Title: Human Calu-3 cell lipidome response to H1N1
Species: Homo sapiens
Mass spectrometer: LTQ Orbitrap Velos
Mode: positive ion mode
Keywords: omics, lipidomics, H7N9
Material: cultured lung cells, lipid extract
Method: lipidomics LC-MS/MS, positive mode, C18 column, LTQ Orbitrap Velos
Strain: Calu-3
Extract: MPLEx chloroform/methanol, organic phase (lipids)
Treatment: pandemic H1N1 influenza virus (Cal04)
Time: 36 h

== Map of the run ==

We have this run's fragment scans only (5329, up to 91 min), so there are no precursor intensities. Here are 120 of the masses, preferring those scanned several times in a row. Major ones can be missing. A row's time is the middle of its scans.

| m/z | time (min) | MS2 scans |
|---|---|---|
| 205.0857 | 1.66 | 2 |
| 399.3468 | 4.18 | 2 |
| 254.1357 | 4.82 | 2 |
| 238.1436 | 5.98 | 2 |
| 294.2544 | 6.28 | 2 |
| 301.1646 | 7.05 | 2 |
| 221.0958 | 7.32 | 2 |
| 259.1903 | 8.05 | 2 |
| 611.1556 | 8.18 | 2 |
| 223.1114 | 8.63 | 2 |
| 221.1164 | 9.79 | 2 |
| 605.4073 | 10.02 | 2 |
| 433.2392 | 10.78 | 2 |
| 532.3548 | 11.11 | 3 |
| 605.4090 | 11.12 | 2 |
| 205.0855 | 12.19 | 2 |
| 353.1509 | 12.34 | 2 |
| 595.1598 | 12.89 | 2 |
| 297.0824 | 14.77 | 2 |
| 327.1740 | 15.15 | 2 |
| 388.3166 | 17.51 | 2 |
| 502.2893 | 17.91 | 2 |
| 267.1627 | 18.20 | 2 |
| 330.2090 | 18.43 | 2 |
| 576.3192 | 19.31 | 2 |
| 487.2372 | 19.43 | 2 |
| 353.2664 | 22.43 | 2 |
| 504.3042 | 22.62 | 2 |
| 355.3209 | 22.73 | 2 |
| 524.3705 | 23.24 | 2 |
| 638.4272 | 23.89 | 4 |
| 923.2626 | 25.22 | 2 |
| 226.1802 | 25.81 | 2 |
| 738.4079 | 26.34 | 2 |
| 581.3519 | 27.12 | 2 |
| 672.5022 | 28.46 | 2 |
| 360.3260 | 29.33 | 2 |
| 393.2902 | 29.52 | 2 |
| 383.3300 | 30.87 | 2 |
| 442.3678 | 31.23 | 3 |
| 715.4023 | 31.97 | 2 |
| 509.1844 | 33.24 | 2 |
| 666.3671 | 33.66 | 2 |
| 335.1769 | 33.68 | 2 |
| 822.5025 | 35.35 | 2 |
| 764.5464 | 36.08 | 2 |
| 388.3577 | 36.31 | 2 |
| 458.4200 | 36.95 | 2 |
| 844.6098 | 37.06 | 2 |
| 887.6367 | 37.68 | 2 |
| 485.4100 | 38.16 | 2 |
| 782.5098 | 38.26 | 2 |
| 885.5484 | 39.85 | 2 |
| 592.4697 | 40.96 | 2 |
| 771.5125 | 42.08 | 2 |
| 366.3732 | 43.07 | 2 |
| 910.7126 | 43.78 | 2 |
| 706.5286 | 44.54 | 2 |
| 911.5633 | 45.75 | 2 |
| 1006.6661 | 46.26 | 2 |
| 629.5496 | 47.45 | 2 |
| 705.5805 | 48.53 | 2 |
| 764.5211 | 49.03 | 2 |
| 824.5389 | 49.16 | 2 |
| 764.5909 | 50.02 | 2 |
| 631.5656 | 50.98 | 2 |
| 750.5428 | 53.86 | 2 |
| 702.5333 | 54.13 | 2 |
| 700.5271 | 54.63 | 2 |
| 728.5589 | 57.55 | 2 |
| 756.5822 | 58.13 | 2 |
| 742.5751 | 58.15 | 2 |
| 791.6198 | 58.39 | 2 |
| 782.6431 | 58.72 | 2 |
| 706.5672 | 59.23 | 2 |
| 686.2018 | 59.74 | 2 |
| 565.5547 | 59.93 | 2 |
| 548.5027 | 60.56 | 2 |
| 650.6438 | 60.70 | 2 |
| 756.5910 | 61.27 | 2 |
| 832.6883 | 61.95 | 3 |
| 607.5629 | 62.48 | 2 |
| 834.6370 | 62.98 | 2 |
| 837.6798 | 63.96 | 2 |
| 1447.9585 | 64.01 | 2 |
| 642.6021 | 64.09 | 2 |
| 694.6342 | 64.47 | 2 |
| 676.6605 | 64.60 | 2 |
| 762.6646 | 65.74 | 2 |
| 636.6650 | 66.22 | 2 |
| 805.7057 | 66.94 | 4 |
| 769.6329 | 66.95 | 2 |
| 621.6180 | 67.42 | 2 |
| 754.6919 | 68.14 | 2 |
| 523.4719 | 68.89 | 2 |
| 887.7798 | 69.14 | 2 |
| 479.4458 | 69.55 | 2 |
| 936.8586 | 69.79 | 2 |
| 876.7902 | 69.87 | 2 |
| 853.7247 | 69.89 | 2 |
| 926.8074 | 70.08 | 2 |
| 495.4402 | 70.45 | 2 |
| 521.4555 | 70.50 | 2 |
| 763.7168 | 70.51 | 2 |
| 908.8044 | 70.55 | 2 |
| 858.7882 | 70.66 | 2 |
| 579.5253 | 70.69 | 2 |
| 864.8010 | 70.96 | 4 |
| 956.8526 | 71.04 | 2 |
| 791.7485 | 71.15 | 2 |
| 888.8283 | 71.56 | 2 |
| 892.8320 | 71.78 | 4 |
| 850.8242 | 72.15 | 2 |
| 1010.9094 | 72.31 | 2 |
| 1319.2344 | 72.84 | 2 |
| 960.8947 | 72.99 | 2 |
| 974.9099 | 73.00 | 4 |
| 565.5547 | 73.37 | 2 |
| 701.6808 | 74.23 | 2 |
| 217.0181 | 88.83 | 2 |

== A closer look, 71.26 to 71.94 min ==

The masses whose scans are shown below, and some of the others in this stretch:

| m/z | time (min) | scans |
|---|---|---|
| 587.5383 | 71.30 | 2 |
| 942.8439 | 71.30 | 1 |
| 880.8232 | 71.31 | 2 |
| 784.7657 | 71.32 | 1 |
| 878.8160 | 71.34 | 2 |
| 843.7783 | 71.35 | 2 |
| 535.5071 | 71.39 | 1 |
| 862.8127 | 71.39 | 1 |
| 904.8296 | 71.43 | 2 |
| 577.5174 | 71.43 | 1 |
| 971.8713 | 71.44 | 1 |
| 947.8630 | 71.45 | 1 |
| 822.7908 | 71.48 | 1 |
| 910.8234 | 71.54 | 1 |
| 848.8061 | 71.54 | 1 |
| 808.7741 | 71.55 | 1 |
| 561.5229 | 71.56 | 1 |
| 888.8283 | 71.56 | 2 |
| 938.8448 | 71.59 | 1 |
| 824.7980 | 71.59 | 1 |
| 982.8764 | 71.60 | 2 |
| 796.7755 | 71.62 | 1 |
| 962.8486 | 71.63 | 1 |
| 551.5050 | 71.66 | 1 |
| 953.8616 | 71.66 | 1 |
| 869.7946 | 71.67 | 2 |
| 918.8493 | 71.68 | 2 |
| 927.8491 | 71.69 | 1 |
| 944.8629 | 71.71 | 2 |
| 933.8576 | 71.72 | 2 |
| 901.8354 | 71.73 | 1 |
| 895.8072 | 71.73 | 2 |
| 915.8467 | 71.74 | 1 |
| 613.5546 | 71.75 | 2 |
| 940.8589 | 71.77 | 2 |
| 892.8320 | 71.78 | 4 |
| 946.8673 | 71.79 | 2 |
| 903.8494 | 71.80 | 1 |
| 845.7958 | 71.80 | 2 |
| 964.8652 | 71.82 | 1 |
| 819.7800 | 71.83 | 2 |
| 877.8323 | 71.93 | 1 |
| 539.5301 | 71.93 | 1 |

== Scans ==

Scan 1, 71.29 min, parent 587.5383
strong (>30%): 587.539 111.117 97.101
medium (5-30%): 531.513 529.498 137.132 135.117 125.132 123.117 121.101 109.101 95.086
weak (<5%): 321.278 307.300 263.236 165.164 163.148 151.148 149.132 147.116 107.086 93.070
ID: Tentative formulas, best first: C39H71O3+, score 0.84. If right, neutral C39H70O3, [M+H]+. Under C39H71O3+: fragments: 531.513 C36H67O2+, 529.498 C36H65O2+, 321.278 C21H37O2+, 307.300 C21H39O+, 263.236 C18H31O+, 163.148 C12H19+, 151.148 C11H19+, 149.132 C11H17+, 147.116 C11H15+, 137.132 C10H17+, 135.117 C10H15+, 125.132 C9H17+, 123.117 C9H15+, 121.101 C9H13+, 111.117 C8H15+, 109.101 C8H13+, 107.086 C8H11+, 97.101 C7H13+, 95.086 C7H11+, 93.070 C7H9+. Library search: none.

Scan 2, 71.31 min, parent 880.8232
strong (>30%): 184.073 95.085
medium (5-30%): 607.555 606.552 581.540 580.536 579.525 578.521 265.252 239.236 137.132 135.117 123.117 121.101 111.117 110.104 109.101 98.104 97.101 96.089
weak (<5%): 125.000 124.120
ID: By mass alone: 137.132 C10H17+, 135.117 C10H15+, 123.117 C9H15+, 121.101 C9H13+, 111.117 C8H15+, 109.101 C8H13+, 97.101 C7H13+, 95.085 C7H11+. No formula scored well. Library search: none.

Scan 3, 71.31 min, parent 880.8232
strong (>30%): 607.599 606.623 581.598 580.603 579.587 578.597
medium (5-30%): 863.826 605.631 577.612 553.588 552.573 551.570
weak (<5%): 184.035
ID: Ion formula probably C55H108NO6+. The selected precursor is its M+2 isotope peak.

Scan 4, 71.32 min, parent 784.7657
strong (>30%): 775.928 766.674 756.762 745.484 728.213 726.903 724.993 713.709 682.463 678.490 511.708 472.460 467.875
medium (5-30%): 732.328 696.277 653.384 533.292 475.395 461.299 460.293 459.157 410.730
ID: Ion formula probably C49H100NO5+. The selected precursor is its M+2 isotope peak.

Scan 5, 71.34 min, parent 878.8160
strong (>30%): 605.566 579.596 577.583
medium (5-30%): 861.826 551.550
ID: Composition C55H108NO6+; not identified further. This scan alone may not settle the call.

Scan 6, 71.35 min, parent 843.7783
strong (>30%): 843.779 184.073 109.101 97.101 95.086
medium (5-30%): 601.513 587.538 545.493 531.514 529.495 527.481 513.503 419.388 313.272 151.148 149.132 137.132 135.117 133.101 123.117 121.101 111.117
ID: By mass alone: 151.148 C11H19+, 149.132 C11H17+, 137.132 C10H17+, 135.117 C10H15+, 133.101 C10H13+, 123.117 C9H15+, 121.101 C9H13+, 111.117 C8H15+, 109.101 C8H13+, 97.101 C7H13+, 95.086 C7H11+. No formula scored well. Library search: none.

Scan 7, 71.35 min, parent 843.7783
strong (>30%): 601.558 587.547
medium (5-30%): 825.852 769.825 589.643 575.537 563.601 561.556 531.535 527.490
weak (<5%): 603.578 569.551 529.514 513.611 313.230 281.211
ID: Ion formula probably C55H103O5+. This scan alone may not settle the call. Much of the strong signal is not assigned to this ion.

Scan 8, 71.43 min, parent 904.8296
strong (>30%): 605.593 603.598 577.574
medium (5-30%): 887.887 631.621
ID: Composition C57H110NO6+; not identified further. This scan alone may not settle the call.

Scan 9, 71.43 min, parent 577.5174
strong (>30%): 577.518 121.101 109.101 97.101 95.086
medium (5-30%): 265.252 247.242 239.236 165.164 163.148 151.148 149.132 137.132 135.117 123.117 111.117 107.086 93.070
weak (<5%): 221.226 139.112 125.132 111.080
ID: Composition C37H69O4+; not identified further. Class: Glycerolipids.
Assigned peaks:
93.070 C7H9+
95.086 C7H11+
97.101 C7H13+
107.086 C8H11+
109.101 C8H13+
111.080 C7H11O+
111.117 C8H15+
121.101 C9H13+
123.117 C9H15+
125.132 C9H17+
135.117 C10H15+
137.132 C10H17+
149.132 C11H17+
151.148 C11H19+
163.148 C12H19+
165.164 C12H21+
221.226 C16H29+
239.236 C16H31O+
247.242 C18H31+
265.252 C18H33O+
577.518 C37H69O4+ (precursor)

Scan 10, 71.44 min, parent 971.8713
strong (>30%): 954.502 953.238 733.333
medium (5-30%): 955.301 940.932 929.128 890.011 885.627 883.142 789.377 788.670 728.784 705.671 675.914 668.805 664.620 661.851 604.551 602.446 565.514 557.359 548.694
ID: Ion formula probably C61H115N2O6+. Another ion of the same compound would help confirm this.

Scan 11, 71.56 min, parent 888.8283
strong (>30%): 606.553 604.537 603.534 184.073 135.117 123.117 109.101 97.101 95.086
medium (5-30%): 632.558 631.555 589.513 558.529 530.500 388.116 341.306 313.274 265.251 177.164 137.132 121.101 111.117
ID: By mass alone: 137.132 C10H17+, 135.117 C10H15+, 123.117 C9H15+, 121.101 C9H13+, 111.117 C8H15+, 109.101 C8H13+, 97.101 C7H13+, 95.086 C7H11+. No formula scored well. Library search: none.

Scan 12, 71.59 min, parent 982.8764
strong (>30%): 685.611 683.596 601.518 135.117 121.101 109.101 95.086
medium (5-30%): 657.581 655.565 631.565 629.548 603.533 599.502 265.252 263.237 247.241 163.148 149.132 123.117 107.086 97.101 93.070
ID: Level 3: TG 60:5 | C63H112O6 | [M+NH4]+. Only the total of carbons and double bonds is known.
Assigned peaks:
93.070 C7H9+
95.086 C7H11+
97.101 C7H13+
107.086 C8H11+
109.101 C8H13+
121.101 C9H13+
123.117 C9H15+
135.117 C10H15+
149.132 C11H17+
163.148 C12H19+
247.241 C18H31+
263.237 C18H31O+
265.252 C18H33O+
599.502 C39H67O4+
601.518 C39H69O4+
603.533 C39H71O4+
629.548 C41H73O4+
631.565 C41H75O4+
655.565 C43H75O4+
657.581 C43H77O4+
683.596 C45H79O4+
685.611 C45H81O4+

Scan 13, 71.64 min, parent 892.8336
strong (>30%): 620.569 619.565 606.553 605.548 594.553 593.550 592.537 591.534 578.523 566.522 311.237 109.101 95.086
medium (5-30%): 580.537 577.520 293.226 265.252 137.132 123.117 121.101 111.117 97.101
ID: triacylglycerol; TG 53:1; C56H106O6; [M+NH4]+.
Assigned peaks:
95.086 C7H11+
97.101 C7H13+
109.101 C8H13+
111.117 C8H15+
121.101 C9H13+
123.117 C9H15+
137.132 C10H17+
265.252 C18H33O+
293.226 C22H29+
311.237 C22H31O+
577.520 C37H69O4+
591.534 C38H71O4+
593.550 C38H73O4+
605.548 C39H73O4+
619.565 C40H75O4+

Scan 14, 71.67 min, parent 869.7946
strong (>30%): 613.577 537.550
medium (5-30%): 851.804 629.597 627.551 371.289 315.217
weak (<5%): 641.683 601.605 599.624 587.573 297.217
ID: Composition C57H105O5+; not identified further. This scan alone may not settle the call.

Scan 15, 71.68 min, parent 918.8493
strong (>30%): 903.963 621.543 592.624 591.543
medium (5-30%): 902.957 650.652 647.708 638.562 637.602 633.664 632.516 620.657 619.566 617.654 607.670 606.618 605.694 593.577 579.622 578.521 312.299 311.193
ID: Composition C58H112NO6+; not identified further.

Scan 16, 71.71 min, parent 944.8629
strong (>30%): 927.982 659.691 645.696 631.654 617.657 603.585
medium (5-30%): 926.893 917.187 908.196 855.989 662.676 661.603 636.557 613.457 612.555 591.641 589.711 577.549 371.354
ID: Ion formula probably C60H114NO6+.

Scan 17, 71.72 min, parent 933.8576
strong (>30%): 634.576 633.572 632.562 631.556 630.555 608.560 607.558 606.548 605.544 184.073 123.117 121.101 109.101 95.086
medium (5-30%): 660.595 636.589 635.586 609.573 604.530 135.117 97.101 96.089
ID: Formula C58H109NO6 ([M+NH4]+), rings plus double bonds: 5. No structure assigned.
Assigned peaks:
95.086 C7H11+
97.101 C7H13+
109.101 C8H13+
121.101 C9H13+
123.117 C9H15+
135.117 C10H15+
604.530 C38H70NO4+
605.544 C34H73N2O6+
606.548 C38H72NO4+
608.560 C38H74NO4+
631.556 C40H73NO4+•
632.562 C40H74NO4+
633.572 C40H75NO4+•
634.576 C40H76NO4+
636.589 C40H78NO4+
660.595 C42H78NO4+

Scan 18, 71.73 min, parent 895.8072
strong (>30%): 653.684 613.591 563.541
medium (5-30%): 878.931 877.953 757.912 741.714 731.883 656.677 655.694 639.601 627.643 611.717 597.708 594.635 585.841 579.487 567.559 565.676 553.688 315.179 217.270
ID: Ion formula probably C54H107N2O7+. Another ion of the same compound would help confirm this.
Assigned peaks:
315.179 C16H27O6+
563.541 C37H71O3+
627.643 C44H83O+
639.601 C39H79N2O4+
653.684 C46H87N+•

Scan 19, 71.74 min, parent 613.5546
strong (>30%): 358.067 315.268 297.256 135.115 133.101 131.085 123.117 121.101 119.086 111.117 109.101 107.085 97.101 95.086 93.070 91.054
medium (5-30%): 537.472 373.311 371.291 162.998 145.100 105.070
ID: Tentative formulas, best first: C41H73O3+, score 0.80. If right, neutral C41H72O3, [M+H]+. Under C41H73O3+: fragments: 373.311 C25H41O2+, 315.268 C22H35O+, 297.256 C22H33+, 145.100 C11H13+, 133.101 C10H13+, 131.085 C10H11+, 123.117 C9H15+, 121.101 C9H13+, 119.086 C9H11+, 111.117 C8H15+, 109.101 C8H13+, 107.085 C8H11+, 105.070 C8H9+, 97.101 C7H13+, 95.086 C7H11+, 93.070 C7H9+, 91.054 C7H7+. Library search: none.

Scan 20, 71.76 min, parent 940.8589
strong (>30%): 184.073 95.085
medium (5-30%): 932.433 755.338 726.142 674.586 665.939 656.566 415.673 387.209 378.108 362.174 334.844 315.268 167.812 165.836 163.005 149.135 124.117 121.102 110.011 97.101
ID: By mass alone: 97.101 C7H13+, 95.085 C7H11+. No formula scored well. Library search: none.

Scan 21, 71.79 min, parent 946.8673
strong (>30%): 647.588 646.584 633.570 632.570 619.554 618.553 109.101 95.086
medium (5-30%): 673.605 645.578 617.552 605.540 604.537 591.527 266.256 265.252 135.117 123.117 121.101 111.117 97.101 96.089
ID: Ion formula probably C60H114NO6+. The selected precursor is its M+2 isotope peak.

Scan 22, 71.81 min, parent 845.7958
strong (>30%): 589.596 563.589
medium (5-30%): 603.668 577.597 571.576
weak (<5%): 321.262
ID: Ion formula probably C55H105O5+. This scan alone may not settle the call.

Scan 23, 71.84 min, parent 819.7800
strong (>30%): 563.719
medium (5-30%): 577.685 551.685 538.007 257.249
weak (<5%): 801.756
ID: Composition C53H103O5+; not identified further. This scan alone may not settle the call. Much of the strong signal is not assigned to this ion.

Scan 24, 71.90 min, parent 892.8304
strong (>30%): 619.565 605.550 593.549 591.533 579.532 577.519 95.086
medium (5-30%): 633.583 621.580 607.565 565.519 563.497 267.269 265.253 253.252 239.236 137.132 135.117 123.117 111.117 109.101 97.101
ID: Level 3: TG 53:1 | C56H106O6 | [M+NH4]+.
Assigned peaks:
95.086 C7H11+
97.101 C7H13+
109.101 C8H13+
111.117 C8H15+
123.117 C9H15+
135.117 C10H15+
137.132 C10H17+
239.236 C16H31O+
253.252 C17H33O+
265.253 C18H33O+
267.269 C18H35O+
565.519 C36H69O4+
577.519 C37H69O4+
579.532 C37H71O4+
591.533 C38H71O4+
593.549 C38H73O4+
605.550 C39H73O4+
607.565 C39H75O4+
619.565 C40H75O4+
621.580 C40H77O4+
633.583 C41H77O4+

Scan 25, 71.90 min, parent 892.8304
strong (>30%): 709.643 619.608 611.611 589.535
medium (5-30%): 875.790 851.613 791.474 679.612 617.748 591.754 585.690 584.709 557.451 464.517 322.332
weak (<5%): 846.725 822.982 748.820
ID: Ion formula probably C56H110NO6+.

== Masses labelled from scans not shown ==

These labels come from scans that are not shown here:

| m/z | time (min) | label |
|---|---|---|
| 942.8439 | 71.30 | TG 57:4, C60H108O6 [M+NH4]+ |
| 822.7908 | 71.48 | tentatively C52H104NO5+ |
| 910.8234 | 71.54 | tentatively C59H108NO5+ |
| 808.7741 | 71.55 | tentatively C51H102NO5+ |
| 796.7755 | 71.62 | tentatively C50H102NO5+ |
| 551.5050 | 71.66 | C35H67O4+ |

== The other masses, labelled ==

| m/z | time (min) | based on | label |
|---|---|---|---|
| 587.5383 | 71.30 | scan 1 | unlabelled |
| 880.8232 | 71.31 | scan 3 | perhaps an isotope peak of C55H108NO6+ |
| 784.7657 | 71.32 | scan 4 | perhaps an isotope peak of C49H100NO5+ |
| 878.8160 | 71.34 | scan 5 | probably C55H108NO6+ |
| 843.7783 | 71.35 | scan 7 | tentatively C55H103O5+ (the spectrum may be mixed) |
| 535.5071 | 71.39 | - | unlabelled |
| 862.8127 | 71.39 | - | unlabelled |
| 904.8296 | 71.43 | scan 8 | probably C57H110NO6+ |
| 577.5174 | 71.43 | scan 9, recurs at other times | C37H69O4+ (perhaps background, or a peak's tail) |
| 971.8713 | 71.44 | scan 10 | tentatively C61H115N2O6+ |
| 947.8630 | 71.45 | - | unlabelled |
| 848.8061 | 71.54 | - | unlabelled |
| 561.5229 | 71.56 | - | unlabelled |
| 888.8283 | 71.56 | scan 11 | unlabelled |
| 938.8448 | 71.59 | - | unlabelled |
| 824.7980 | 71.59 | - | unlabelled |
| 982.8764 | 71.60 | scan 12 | TG 60:5, C63H112O6 [M+NH4]+ |
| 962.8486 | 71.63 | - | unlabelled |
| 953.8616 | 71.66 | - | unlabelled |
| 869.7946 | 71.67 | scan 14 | probably C57H105O5+ |
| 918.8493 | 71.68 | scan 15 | probably C58H112NO6+ |
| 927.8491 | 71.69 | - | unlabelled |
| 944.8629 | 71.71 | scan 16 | tentatively C60H114NO6+ |
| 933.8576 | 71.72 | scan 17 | probably C58H109NO6 [M+NH4]+ |
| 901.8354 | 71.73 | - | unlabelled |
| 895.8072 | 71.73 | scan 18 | tentatively C54H107N2O7+ |
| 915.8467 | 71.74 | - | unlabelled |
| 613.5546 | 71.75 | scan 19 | unlabelled |
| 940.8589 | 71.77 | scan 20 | unlabelled |
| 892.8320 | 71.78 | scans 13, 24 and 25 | TG 53:1, C56H106O6 [M+NH4]+ |
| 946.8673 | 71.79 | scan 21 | perhaps an isotope peak of C60H114NO6+ |
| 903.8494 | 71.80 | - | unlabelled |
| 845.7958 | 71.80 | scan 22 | tentatively C55H105O5+ |
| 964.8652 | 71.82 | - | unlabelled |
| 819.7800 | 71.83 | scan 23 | probably C53H103O5+ (the spectrum may be mixed) |
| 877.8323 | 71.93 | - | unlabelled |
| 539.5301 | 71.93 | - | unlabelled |